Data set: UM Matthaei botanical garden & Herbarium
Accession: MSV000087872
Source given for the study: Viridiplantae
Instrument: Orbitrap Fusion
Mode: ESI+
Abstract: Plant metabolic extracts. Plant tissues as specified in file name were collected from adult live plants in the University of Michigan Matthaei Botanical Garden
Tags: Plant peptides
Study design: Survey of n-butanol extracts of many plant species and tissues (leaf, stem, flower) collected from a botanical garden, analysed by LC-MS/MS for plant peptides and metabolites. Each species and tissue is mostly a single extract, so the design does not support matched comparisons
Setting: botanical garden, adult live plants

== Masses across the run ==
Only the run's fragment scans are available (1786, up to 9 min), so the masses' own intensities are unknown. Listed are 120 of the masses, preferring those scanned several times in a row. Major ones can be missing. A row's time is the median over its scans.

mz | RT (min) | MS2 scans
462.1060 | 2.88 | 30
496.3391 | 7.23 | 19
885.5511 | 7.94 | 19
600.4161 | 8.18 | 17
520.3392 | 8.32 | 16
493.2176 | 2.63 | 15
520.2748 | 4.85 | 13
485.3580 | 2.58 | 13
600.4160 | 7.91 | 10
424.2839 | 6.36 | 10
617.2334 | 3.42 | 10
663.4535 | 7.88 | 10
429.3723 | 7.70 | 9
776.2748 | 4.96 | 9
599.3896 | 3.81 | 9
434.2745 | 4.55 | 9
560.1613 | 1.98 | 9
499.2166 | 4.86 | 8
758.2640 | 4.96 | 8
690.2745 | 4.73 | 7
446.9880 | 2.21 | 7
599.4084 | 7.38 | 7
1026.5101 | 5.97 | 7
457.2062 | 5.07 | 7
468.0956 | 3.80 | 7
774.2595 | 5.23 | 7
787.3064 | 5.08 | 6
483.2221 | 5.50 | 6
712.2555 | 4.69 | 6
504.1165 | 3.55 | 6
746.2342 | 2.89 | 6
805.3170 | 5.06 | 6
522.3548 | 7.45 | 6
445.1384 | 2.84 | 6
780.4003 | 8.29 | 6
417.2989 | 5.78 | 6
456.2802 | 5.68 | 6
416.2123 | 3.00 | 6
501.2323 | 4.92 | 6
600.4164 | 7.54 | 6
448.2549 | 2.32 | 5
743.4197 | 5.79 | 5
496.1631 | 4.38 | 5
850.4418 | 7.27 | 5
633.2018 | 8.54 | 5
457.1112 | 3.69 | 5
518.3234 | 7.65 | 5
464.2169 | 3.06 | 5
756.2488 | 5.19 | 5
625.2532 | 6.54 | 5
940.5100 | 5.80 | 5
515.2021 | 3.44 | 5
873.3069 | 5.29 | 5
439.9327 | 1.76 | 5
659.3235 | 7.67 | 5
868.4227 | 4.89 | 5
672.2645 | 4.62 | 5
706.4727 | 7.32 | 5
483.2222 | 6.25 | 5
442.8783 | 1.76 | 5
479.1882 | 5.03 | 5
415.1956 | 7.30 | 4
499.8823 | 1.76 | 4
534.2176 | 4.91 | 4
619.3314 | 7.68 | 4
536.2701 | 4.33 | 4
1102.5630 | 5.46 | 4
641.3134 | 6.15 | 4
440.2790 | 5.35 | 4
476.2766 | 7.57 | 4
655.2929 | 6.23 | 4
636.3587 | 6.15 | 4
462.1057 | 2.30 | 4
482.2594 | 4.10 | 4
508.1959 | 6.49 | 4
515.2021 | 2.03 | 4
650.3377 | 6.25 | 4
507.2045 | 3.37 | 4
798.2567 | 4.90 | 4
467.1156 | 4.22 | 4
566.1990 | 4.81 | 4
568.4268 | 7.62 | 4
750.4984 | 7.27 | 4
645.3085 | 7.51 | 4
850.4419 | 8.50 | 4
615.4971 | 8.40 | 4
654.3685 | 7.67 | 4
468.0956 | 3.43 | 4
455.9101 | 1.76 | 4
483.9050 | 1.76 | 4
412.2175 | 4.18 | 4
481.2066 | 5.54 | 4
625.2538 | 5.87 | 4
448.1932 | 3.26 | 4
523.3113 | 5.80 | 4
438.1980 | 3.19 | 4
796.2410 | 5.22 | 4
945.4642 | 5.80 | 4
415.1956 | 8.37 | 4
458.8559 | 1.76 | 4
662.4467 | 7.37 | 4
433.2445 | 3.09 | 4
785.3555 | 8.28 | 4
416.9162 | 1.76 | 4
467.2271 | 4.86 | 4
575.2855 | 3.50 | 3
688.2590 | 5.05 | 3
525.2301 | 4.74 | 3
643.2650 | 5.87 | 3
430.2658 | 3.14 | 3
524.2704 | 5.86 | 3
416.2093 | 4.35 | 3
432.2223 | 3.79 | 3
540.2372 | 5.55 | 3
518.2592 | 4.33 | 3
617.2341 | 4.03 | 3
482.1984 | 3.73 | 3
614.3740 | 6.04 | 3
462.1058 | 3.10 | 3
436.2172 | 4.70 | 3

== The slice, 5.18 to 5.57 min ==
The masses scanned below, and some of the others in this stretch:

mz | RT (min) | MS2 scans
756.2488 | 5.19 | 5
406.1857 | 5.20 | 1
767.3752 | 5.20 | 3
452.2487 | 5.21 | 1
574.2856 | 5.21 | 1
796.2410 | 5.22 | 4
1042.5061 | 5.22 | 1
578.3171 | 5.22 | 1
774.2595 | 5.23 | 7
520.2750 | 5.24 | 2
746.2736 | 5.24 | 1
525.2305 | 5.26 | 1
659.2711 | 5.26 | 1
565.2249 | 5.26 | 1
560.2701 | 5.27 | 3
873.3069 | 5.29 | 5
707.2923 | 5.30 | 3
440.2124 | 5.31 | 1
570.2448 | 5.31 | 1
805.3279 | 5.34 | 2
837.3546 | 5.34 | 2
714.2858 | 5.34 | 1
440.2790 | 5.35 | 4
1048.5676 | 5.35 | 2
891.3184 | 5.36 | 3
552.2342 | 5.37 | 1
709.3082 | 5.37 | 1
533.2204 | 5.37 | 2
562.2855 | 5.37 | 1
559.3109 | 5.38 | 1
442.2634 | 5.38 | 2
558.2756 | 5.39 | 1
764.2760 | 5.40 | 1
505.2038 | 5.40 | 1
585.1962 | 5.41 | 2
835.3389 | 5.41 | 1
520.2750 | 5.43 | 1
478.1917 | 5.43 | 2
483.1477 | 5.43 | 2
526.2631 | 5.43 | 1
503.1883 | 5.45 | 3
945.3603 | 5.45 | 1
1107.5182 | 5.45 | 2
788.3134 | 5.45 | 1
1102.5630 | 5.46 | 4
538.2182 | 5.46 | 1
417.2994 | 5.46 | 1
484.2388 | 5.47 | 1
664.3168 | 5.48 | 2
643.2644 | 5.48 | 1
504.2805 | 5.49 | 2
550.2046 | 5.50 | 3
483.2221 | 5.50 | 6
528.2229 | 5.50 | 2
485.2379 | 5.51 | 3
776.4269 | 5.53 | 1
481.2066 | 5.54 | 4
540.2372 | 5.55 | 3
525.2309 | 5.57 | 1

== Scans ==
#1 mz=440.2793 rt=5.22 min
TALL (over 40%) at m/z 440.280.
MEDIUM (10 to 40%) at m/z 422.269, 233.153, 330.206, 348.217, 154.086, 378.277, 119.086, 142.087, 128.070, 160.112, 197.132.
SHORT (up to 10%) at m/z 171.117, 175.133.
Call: The ion is C27H38NO4+.
Annotated peaks:
m/z 440.280 C27H38NO4+ (precursor)
m/z 422.269 C27H36NO3+ (H2O lost)
m/z 348.217 C20H30NO4+ (C7H8 lost)
m/z 330.206 C20H28NO3+
m/z 233.153 C15H21O2+
m/z 197.132 C15H17+
m/z 175.133 C9H19O3+
m/z 171.117 C13H15+
m/z 160.112 C11H14N+
m/z 154.086 C8H12NO2+
m/z 142.087 C7H12NO2+
m/z 128.070 C6H10NO2+
m/z 119.086 C9H11+

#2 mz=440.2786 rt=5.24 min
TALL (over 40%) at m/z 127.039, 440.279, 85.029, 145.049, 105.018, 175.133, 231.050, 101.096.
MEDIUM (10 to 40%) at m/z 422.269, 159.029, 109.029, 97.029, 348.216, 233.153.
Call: Level 4: C27H38NO4+.
Annotated peaks:
m/z 440.279 C27H38NO4+ (precursor)
m/z 422.269 C27H36NO3+ (H2O lost)
m/z 348.216 C20H30NO4+ (C7H8 lost)
m/z 233.153 C15H21O2+
m/z 175.133 C9H19O3+
m/z 145.049 C6H9O4+
m/z 127.039 C6H7O3+
m/z 109.029 C6H5O2+
m/z 105.018 C3H5O4+
m/z 101.096 C6H13O+
m/z 97.029 C5H5O2+
m/z 85.029 C4H5O2+

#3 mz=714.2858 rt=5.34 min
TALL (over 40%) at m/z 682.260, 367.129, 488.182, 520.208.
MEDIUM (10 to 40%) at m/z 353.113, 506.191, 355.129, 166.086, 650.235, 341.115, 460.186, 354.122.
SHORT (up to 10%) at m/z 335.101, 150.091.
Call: Ion C35H44N3O13+, likely [M+H]+ of C35H43N3O13; structure open.
Annotated peaks:
m/z 682.260 C34H40N3O12+ (CH4O lost)
m/z 650.235 C33H36N3O11+
m/z 520.208 C28H30N3O7+
m/z 506.191 C27H28N3O7+
m/z 488.182 C27H26N3O6+
m/z 460.186 C26H26N3O5+
m/z 367.129 C20H19N2O5+
m/z 355.129 C19H19N2O5+
m/z 354.122 C19H18N2O5+•
m/z 353.113 C19H17N2O5+
m/z 341.115 C21H15N3O2+•
m/z 166.086 C9H12NO2+
m/z 150.091 C9H12NO+

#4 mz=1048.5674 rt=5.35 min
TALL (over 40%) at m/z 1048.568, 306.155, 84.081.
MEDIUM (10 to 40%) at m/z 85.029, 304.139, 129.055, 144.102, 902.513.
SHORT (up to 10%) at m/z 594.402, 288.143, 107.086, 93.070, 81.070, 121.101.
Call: Tentative composition C51H86NO21+.
Annotated peaks:
m/z 1048.568 C51H86NO21+ (precursor)
m/z 902.513 C45H76NO17+
m/z 306.155 C13H24NO7+
m/z 304.139 C13H22NO7+
m/z 288.143 C13H22NO6+
m/z 144.102 C7H14NO2+
m/z 129.055 C6H9O3+
m/z 121.101 C9H13+
m/z 107.086 C8H11+
m/z 93.070 C7H9+
m/z 85.029 C4H5O2+
m/z 84.081 C5H10N+
m/z 81.070 C6H9+

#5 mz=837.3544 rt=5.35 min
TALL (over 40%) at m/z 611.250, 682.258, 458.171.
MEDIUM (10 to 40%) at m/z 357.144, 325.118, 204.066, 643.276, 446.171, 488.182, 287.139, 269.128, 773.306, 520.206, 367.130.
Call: Tentative composition C42H53N4O14+.
Annotated peaks:
m/z 520.206 C28H30N3O7+
m/z 488.182 C27H26N3O6+
m/z 458.171 C26H24N3O5+
m/z 446.171 C25H24N3O5+
m/z 367.130 C8H23N4O12+
m/z 357.144 C19H21N2O5+
m/z 325.118 C18H17N2O4+
m/z 287.139 C16H19N2O3+
m/z 269.128 C16H17N2O2+
m/z 204.066 C11H10NO3+

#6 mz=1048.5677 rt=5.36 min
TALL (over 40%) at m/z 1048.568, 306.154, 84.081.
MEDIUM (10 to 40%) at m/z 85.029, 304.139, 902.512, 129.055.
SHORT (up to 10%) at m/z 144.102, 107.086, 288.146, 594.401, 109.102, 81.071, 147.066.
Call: Tentative composition C51H86NO21+.
Annotated peaks:
m/z 1048.568 C51H86NO21+ (precursor)
m/z 902.512 C45H76NO17+
m/z 594.401 C33H56NO8+
m/z 306.154 C13H24NO7+
m/z 304.139 C13H22NO7+
m/z 147.066 C6H11O4+
m/z 144.102 C7H14NO2+
m/z 129.055 C6H9O3+
m/z 109.102 C8H13+
m/z 107.086 C8H11+
m/z 85.029 C4H5O2+
m/z 84.081 C5H10N+
m/z 81.071 C6H9+

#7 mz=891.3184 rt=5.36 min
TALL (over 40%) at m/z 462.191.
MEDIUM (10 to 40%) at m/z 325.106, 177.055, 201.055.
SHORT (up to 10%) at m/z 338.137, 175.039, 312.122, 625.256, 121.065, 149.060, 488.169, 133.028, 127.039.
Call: Tentative composition C45H51N2O17+.
Annotated peaks:
m/z 625.256 C36H37N2O8+
m/z 488.169 C28H26NO7+
m/z 462.191 C27H28NO6+
m/z 325.106 C19H17O5+
m/z 312.122 C18H18NO4+
m/z 201.055 C12H9O3+
m/z 177.055 C10H9O3+
m/z 175.039 C10H7O3+
m/z 149.060 C9H9O2+
m/z 121.065 C8H9O+

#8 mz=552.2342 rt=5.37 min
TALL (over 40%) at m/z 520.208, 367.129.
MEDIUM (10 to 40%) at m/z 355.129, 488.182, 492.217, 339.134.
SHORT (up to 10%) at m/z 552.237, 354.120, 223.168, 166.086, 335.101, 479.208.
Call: Ion C29H34N3O8+, likely [M+H]+ of C29H33N3O8; structure open. Likely class: Tetrapyrroles and derivatives.
Annotated peaks:
m/z 552.237 C29H34N3O8+ (precursor)
m/z 520.208 C28H30N3O7+ (CH4O lost)
m/z 488.182 C27H26N3O6+
m/z 367.129 C20H19N2O5+
m/z 355.129 C19H19N2O5+
m/z 339.134 C19H19N2O4+

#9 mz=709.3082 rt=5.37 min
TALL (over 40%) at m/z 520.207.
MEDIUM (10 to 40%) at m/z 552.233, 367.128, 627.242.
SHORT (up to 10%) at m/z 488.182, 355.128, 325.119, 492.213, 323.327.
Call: Tentative composition C35H49O15+. A better scan would help confirm this. Much of the strong signal is not assigned to this ion.

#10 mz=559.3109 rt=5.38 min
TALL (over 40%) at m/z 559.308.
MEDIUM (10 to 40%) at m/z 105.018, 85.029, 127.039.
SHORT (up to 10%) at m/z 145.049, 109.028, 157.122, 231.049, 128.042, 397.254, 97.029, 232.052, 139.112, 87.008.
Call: Tentative composition C28H47O11+.
Annotated peaks:
m/z 559.308 C28H47O11+ (precursor)
m/z 231.049 C9H11O7+
m/z 157.122 C9H17O2+
m/z 145.049 C6H9O4+
m/z 139.112 C9H15O+
m/z 127.039 C6H7O3+
m/z 109.028 C6H5O2+
m/z 105.018 C3H5O4+
m/z 97.029 C5H5O2+
m/z 87.008 C3H3O3+
m/z 85.029 C4H5O2+

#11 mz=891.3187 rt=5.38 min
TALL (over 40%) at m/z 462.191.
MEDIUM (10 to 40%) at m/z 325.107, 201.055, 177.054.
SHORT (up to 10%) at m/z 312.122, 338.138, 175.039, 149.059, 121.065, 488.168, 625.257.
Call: Tentative composition C45H51N2O17+.
Annotated peaks:
m/z 462.191 C27H28NO6+
m/z 338.138 C20H20NO4+
m/z 325.107 C19H17O5+
m/z 312.122 C18H18NO4+
m/z 201.055 C12H9O3+
m/z 177.054 C10H9O3+
m/z 175.039 C10H7O3+
m/z 149.059 C9H9O2+
m/z 121.065 C8H9O+

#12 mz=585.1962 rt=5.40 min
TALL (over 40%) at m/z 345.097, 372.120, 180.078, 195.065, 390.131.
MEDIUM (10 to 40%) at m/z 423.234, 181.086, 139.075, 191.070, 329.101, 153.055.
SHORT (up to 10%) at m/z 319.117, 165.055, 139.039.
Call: Ion C30H33O12+, likely [M+H]+ of C30H32O12; structure open.
Annotated peaks:
m/z 390.131 C20H22O8+•
m/z 372.120 C20H20O7+•
m/z 345.097 C18H17O7+
m/z 329.101 C18H17O6+
m/z 319.117 C17H19O6+
m/z 195.065 C10H11O4+
m/z 191.070 C11H11O3+
m/z 181.086 C10H13O3+
m/z 180.078 C10H12O3+•
m/z 165.055 C9H9O3+
m/z 153.055 C8H9O3+
m/z 139.075 C8H11O2+
m/z 139.039 C7H7O3+

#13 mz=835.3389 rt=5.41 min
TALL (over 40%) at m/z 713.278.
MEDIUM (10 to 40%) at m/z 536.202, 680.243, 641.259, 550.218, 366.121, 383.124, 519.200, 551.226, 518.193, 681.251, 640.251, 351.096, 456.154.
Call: Tentative composition C42H51N4O14+.
Annotated peaks:
m/z 681.251 C34H39N3O12+•
m/z 680.243 C34H38N3O12+
m/z 640.251 C32H38N3O11+
m/z 551.226 C29H33N3O8+•
m/z 550.218 C29H32N3O8+
m/z 536.202 C28H30N3O8+
m/z 519.200 C30H31O8+
m/z 518.193 C28H28N3O7+
m/z 456.154 C26H22N3O5+
m/z 366.121 C20H18N2O5+•
m/z 351.096 C16H17NO8+•

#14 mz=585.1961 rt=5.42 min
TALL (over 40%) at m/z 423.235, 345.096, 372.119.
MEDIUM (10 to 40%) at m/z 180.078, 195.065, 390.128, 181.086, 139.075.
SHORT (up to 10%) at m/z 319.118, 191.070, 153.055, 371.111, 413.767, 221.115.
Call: Ion C30H33O12+, likely [M+H]+ of C30H32O12; structure open.
Annotated peaks:
m/z 372.119 C20H20O7+•
m/z 345.096 C18H17O7+
m/z 319.118 C17H19O6+
m/z 195.065 C10H11O4+
m/z 191.070 C11H11O3+
m/z 181.086 C10H13O3+
m/z 180.078 C10H12O3+•
m/z 153.055 C8H9O3+
m/z 139.075 C8H11O2+

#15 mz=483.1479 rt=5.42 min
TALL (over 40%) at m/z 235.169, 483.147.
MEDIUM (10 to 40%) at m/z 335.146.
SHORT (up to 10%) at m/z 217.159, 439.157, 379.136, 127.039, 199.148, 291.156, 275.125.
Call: Tentative composition C20H28NaO12+.
Annotated peaks:
m/z 483.147 C20H28NaO12+ (precursor)
m/z 439.157 C19H28NaO10+ (CO2 lost)
m/z 379.136 C17H24NaO8+
m/z 335.146 C16H24NaO6+
m/z 235.169 C15H23O2+
m/z 217.159 C15H21O+
m/z 199.148 C15H19+
m/z 127.039 C6H7O3+

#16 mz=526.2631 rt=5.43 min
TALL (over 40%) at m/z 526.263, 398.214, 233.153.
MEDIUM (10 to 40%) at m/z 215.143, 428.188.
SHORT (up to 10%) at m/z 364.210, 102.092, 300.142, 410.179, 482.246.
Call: Tentative composition C26H40NO10+. A better scan would help confirm this.
Annotated peaks:
m/z 526.263 C26H40NO10+ (precursor)
m/z 233.153 C15H21O2+
m/z 215.143 C15H19O+

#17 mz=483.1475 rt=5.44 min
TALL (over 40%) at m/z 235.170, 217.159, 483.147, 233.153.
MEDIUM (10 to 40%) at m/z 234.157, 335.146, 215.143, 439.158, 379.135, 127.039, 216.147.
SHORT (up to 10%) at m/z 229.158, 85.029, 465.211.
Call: Tentative composition C20H28NaO12+.
Annotated peaks:
m/z 483.147 C20H28NaO12+ (precursor)
m/z 439.158 C19H28NaO10+ (CO2 lost)
m/z 379.135 C17H24NaO8+
m/z 335.146 C16H24NaO6+
m/z 235.170 C15H23O2+
m/z 233.153 C15H21O2+
m/z 229.158 C16H21O+
m/z 217.159 C15H21O+
m/z 215.143 C15H19O+
m/z 127.039 C6H7O3+
m/z 85.029 C4H5O2+

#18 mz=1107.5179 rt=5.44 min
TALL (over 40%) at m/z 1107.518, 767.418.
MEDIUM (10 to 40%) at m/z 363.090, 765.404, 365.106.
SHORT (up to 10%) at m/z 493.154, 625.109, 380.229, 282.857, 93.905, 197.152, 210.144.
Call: [M+Na]+ of C50H84O25; a weak lead is Capsianoside ii, C=CC(C)(CCC=C(C)CCC=C(C)CCC=C(C)COC1OC(C)C(O)C(OC2OC(COC3OC(C)C(O)C(O)C3O)C(O)C(O)C2O)C1O)OC1OC(CO)C(O)C(O)C1OC1OC(CO)C(O)C(O)C1O or something close to it.
Annotated peaks:
m/z 1107.518 C50H84NaO25+ (precursor)
m/z 767.418 C38H64NaO14+
m/z 365.106 C12H22NaO11+
m/z 363.090 C12H20NaO11+

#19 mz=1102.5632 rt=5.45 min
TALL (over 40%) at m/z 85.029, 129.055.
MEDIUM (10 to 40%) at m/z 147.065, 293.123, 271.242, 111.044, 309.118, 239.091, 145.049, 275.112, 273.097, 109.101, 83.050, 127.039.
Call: Elutes with scan 18, and together they fit one molecule, C50H84O25, as [M+Na]+ there and [M+NH4]+ here. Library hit: Capsianoside ii; C50H84O25; [M+NH4]+; C=CC(C)(CCC=C(C)CCC=C(C)CCC=C(C)COC1OC(C)C(O)C(OC2OC(COC3OC(C)C(O)C(O)C3O)C(O)C(O)C2O)C1O)OC1OC(CO)C(O)C(O)C1OC1OC(CO)C(O)C(O)C1O. Regioisomers cannot be ruled out by MS2. Belongs to Lipids and lipid-like molecules / Prenol lipids.
Annotated peaks:
m/z 309.118 C12H21O9+
m/z 293.123 C12H21O8+
m/z 275.112 C12H19O7+
m/z 273.097 C12H17O7+
m/z 271.242 C20H31+
m/z 239.091 C12H15O5+
m/z 147.065 C6H11O4+
m/z 145.049 C6H9O4+
m/z 129.055 C6H9O3+
m/z 127.039 C6H7O3+
m/z 111.044 C6H7O2+
m/z 109.101 C8H13+
m/z 85.029 C4H5O2+
m/z 83.050 C5H7O+

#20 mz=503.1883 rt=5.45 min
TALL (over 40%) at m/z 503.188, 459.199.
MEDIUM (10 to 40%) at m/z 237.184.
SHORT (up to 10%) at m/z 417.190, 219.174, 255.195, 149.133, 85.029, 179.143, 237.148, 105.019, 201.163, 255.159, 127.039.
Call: Ion C24H32NaO10+, likely [M+Na]+ of C24H32O10; structure open.
Annotated peaks:
m/z 503.188 C24H32NaO10+ (precursor)
m/z 459.199 C23H32NaO8+ (CO2 lost)
m/z 255.195 C15H27O3+
m/z 255.159 C14H23O4+
m/z 237.184 C15H25O2+
m/z 237.148 C14H21O3+
m/z 219.174 C15H23O+
m/z 201.163 C15H21+
m/z 179.143 C12H19O+
m/z 149.133 C11H17+
m/z 127.039 C6H7O3+
m/z 105.019 C3H5O4+
m/z 85.029 C4H5O2+

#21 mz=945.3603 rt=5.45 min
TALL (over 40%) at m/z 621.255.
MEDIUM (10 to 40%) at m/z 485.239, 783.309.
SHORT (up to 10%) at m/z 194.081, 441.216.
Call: Neutral losses: C6H10O5 to 783.309, C12H20O10 to 621.255.

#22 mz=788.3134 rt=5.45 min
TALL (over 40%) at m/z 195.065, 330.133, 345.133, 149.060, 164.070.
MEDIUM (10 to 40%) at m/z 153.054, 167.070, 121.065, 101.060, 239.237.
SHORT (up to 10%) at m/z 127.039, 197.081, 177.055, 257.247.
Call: Small ions: 153.054 C8H9O3+, 127.039 C6H7O3+, 121.065 C8H9O+, 101.060 C5H9O2+.

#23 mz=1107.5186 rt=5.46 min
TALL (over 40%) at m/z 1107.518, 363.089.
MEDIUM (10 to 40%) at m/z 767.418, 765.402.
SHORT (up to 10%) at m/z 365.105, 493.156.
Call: Comes out with scan 19, and the two masses fit one molecule, C50H84O25, as [M+NH4]+ there and [M+Na]+ here. [M+Na]+ of C50H84O25; a weak lead is Capsianoside ii, C=CC(C)(CCC=C(C)CCC=C(C)CCC=C(C)COC1OC(C)C(O)C(OC2OC(COC3OC(C)C(O)C(O)C3O)C(O)C(O)C2O)C1O)OC1OC(CO)C(O)C(O)C1OC1OC(CO)C(O)C(O)C1O or something close to it.
Annotated peaks:
m/z 1107.518 C50H84NaO25+ (precursor)
m/z 767.418 C38H64NaO14+
m/z 765.402 C38H62NaO14+
m/z 365.105 C12H22NaO11+
m/z 363.089 C12H20NaO11+

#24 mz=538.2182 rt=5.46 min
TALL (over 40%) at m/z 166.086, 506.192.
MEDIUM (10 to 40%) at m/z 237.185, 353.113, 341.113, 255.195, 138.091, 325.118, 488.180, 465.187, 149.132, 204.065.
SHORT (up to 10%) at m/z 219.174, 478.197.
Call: Ion C28H32N3O8+, likely [M+H]+ of C28H31N3O8; structure open.
Annotated peaks:
m/z 506.192 C27H28N3O7+ (CH4O lost)
m/z 488.180 C27H26N3O6+
m/z 478.197 C26H28N3O6+ (C2H4O2 lost)
m/z 353.113 C19H17N2O5+
m/z 341.113 C18H17N2O5+
m/z 325.118 C18H17N2O4+
m/z 237.185 C15H25O2+
m/z 219.174 C15H23O+
m/z 204.065 C11H10NO3+
m/z 166.086 C9H12NO2+
m/z 149.132 C11H17+
m/z 138.091 C8H12NO+

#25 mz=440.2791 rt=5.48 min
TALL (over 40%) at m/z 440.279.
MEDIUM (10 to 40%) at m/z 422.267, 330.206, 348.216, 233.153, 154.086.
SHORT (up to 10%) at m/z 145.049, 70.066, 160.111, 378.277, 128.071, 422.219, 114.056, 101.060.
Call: Tentative composition C27H38NO4+.
Annotated peaks:
m/z 440.279 C27H38NO4+ (precursor)
m/z 348.216 C20H30NO4+ (C7H8 lost)
m/z 330.206 C20H28NO3+
m/z 233.153 C15H21O2+
m/z 160.111 C11H14N+
m/z 154.086 C8H12NO2+
m/z 145.049 C6H9O4+
m/z 128.071 C6H10NO2+
m/z 114.056 C5H8NO2+
m/z 101.060 C5H9O2+
m/z 70.066 C4H8N+

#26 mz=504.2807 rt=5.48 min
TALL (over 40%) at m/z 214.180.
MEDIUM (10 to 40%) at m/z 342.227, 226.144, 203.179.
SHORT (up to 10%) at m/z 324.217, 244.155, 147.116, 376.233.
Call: Tentative composition C24H42NO10+.
Annotated peaks:
m/z 376.233 C18H34NO7+
m/z 342.227 C18H32NO5+
m/z 324.217 C18H30NO4+
m/z 244.155 C12H22NO4+
m/z 226.144 C12H20NO3+
m/z 214.180 C12H24NO2+
m/z 203.179 C15H23+
m/z 147.116 C11H15+

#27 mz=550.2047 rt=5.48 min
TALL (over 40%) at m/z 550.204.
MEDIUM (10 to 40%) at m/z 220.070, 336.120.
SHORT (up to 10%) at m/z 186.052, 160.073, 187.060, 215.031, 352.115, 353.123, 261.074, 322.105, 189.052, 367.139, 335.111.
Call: Ion C28H33NNaO9+, likely [M+Na]+ of C28H33NO9; structure open.
Annotated peaks:
m/z 550.204 C28H33NNaO9+ (precursor)
m/z 367.139 C18H23O8+
m/z 353.123 C17H21O8+
m/z 352.115 C18H19NNaO5+
m/z 336.120 C18H19NNaO4+
m/z 322.105 C17H17NNaO4+
m/z 220.070 C10H13NaO4+•
m/z 215.031 C10H8NaO4+
m/z 189.052 C9H10NaO3+
m/z 187.060 C8H11O5+
m/z 186.052 C9H9NNaO2+
m/z 160.073 C8H11NNaO+

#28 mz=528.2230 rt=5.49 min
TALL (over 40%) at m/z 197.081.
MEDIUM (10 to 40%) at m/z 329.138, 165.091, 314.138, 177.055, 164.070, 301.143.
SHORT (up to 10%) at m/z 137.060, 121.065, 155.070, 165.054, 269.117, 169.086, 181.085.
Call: Appears at about the same time as scan 27, and the two masses fit one molecule, C28H33NO9, as [M+Na]+ there and [M+H]+ here. That would make the ion C28H34NO9+.
Annotated peaks:
m/z 329.138 C19H21O5+
m/z 314.138 C18H20NO4+
m/z 301.143 C18H21O4+
m/z 269.117 C17H17O3+
m/z 197.081 C10H13O4+
m/z 181.085 C10H13O3+
m/z 177.055 C10H9O3+
m/z 169.086 C9H13O3+
m/z 165.091 C10H13O2+
m/z 165.054 C9H9O3+
m/z 164.070 C9H10NO2+
m/z 155.070 C8H11O3+
m/z 137.060 C8H9O2+
m/z 121.065 C8H9O+

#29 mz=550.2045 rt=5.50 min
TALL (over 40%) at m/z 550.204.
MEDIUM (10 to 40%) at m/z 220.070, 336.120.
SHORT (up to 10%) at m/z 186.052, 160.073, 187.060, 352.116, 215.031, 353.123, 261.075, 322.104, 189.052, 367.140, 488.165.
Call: Ion C28H33NNaO9+, likely [M+Na]+ of C28H33NO9; structure open.
Annotated peaks:
m/z 550.204 C28H33NNaO9+ (precursor)
m/z 367.140 C18H23O8+
m/z 353.123 C17H21O8+
m/z 352.116 C18H19NNaO5+
m/z 336.120 C18H19NNaO4+
m/z 322.104 C17H17NNaO4+
m/z 261.075 C14H13O5+
m/z 220.070 C10H13NaO4+•
m/z 215.031 C10H8NaO4+
m/z 189.052 C9H10NaO3+
m/z 187.060 C8H11O5+
m/z 186.052 C9H9NNaO2+
m/z 160.073 C8H11NNaO+

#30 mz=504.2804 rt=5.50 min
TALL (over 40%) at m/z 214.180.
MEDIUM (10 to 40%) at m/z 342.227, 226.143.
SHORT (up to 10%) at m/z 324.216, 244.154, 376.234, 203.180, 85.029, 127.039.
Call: Tentative composition C24H42NO10+.
Annotated peaks:
m/z 376.234 C18H34NO7+
m/z 342.227 C18H32NO5+
m/z 324.216 C18H30NO4+
m/z 244.154 C12H22NO4+
m/z 226.143 C12H20NO3+
m/z 214.180 C12H24NO2+
m/z 203.180 C15H23+

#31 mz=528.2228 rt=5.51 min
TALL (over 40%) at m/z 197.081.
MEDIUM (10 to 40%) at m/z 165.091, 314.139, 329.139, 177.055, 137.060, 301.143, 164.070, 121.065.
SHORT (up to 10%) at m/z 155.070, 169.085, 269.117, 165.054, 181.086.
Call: Appears at about the same time as scan 27, and together they fit one molecule, C28H33NO9, as [M+Na]+ there and [M+H]+ here. The ion is then C28H34NO9+.
Annotated peaks:
m/z 329.139 C19H21O5+
m/z 314.139 C18H20NO4+
m/z 301.143 C18H21O4+
m/z 269.117 C17H17O3+
m/z 197.081 C10H13O4+
m/z 181.086 C10H13O3+
m/z 177.055 C10H9O3+
m/z 169.085 C9H13O3+
m/z 165.091 C10H13O2+
m/z 165.054 C9H9O3+
m/z 164.070 C9H10NO2+
m/z 155.070 C8H11O3+
m/z 137.060 C8H9O2+
m/z 121.065 C8H9O+

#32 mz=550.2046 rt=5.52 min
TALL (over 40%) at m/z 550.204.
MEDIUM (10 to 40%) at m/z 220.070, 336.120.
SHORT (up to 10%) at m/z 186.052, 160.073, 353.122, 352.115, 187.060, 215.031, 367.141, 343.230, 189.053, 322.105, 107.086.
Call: Ion C28H33NNaO9+, likely [M+Na]+ of C28H33NO9; structure open.
Annotated peaks:
m/z 550.204 C28H33NNaO9+ (precursor)
m/z 367.141 C21H21NO5+•
m/z 353.122 C15H22NaO8+
m/z 352.115 C18H19NNaO5+
m/z 336.120 C18H19NNaO4+
m/z 322.105 C17H17NNaO4+
m/z 220.070 C10H13NaO4+•
m/z 215.031 C10H8NaO4+
m/z 187.060 C8H11O5+
m/z 186.052 C9H9NNaO2+
m/z 160.073 C8H11NNaO+
m/z 107.086 C8H11+

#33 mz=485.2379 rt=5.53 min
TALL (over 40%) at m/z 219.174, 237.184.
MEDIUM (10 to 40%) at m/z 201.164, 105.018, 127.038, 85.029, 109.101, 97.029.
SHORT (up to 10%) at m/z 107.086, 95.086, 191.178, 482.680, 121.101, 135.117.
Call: Ion C24H37O10+, likely [M+H]+ of C24H36O10; structure open.
Annotated peaks:
m/z 237.184 C15H25O2+
m/z 219.174 C15H23O+
m/z 201.164 C15H21+
m/z 191.178 C14H23+
m/z 135.117 C10H15+
m/z 127.038 C6H7O3+
m/z 121.101 C9H13+
m/z 109.101 C8H13+
m/z 107.086 C8H11+
m/z 105.018 C3H5O4+
m/z 97.029 C5H5O2+
m/z 95.086 C7H11+
m/z 85.029 C4H5O2+

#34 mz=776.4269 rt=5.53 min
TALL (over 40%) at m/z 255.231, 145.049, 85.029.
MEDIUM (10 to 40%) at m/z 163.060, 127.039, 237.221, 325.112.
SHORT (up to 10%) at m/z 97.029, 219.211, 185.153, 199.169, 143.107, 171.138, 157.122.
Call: Small ions: 171.138 C10H19O2+, 163.060 C6H11O5+, 157.122 C9H17O2+, 145.049 C6H9O4+, 143.107 C8H15O2+, 127.039 C6H7O3+, 97.029 C5H5O2+, 85.029 C4H5O2+. Possible markers: 163.060 (hexose oxonium).

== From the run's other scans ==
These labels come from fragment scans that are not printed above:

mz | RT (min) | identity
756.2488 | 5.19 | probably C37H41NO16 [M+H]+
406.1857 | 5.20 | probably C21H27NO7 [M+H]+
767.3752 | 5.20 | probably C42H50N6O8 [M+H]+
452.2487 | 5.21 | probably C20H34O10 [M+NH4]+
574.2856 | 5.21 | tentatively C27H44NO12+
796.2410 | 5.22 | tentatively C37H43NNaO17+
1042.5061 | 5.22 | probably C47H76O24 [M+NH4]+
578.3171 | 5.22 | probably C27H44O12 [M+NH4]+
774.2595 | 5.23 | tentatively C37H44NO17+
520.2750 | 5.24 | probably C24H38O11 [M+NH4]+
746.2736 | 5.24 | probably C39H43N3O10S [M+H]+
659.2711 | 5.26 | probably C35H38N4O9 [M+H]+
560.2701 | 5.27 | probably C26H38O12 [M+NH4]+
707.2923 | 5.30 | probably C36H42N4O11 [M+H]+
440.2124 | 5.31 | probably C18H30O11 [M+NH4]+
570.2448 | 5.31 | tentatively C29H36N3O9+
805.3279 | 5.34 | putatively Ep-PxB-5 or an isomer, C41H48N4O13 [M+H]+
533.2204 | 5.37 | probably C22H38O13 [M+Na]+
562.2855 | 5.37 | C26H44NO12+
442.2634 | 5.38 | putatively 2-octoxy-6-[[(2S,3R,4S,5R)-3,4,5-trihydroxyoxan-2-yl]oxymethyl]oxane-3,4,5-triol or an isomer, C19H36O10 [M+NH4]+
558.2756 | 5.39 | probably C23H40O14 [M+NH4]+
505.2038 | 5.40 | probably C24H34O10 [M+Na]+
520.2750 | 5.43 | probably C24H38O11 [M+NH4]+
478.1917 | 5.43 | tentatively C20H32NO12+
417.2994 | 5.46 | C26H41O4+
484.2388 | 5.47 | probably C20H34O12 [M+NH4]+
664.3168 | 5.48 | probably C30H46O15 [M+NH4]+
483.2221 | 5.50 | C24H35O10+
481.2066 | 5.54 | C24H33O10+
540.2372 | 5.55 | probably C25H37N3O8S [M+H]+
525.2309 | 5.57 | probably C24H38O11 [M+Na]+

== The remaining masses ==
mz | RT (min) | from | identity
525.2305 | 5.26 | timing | probably [M+Na]+ of the molecule that gives 520.2750 (C24H38O11)
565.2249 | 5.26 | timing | probably [M+Na]+ of the molecule that gives 560.2701 (C26H38O12)
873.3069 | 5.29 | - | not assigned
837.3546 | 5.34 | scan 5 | tentatively C42H53N4O14+
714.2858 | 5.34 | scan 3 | probably C35H43N3O13 [M+H]+
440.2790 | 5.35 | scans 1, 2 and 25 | C27H38NO4+
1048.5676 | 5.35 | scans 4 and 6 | tentatively C51H86NO21+
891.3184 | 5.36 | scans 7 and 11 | tentatively C45H51N2O17+
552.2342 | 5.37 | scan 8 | probably C29H33N3O8 [M+H]+
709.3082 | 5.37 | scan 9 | tentatively C35H49O15+ (the spectrum may be mixed)
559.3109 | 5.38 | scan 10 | tentatively C28H47O11+
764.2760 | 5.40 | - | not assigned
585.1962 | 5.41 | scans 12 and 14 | probably C30H32O12 [M+H]+
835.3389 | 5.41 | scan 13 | tentatively C42H51N4O14+
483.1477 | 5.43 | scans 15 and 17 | tentatively C20H28NaO12+
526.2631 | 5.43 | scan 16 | tentatively C26H40NO10+
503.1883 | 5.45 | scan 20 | probably C24H32O10 [M+Na]+
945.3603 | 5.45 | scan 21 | not assigned
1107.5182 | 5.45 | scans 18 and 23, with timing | probably [M+Na]+ of the molecule that gives 1102.5630 (putatively Capsianoside ii or an isomer)
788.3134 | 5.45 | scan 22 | not assigned
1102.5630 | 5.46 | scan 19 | putatively Capsianoside ii or an isomer, C50H84O25 [M+NH4]+
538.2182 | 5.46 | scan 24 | probably C28H31N3O8 [M+H]+
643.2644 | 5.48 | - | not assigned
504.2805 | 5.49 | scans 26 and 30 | tentatively C24H42NO10+
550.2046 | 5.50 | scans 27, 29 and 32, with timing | probably [M+Na]+ of the molecule that gives 528.2229 (C28H33NO9)
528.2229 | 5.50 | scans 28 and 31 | probably C28H33NO9 [M+H]+
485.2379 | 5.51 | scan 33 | probably C24H36O10 [M+H]+
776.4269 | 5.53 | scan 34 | not assigned

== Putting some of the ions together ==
- At 5.24 min, 2 masses probably come from one molecule, C24H38O11: 520.2750 [M+NH4]+ and 525.2305 [M+Na]+.
- At 5.27 min, 2 masses probably come from one molecule, C26H38O12: 560.2701 [M+NH4]+ and 565.2249 [M+Na]+.
- At 5.46 min, 2 masses probably come from one molecule, putatively Capsianoside ii or an isomer (C50H84O25): 1102.5630 [M+NH4]+ and 1107.5182 [M+Na]+.
- At 5.50 min, 2 masses probably come from one molecule, C28H33NO9: 528.2229 [M+H]+ and 550.2046 [M+Na]+.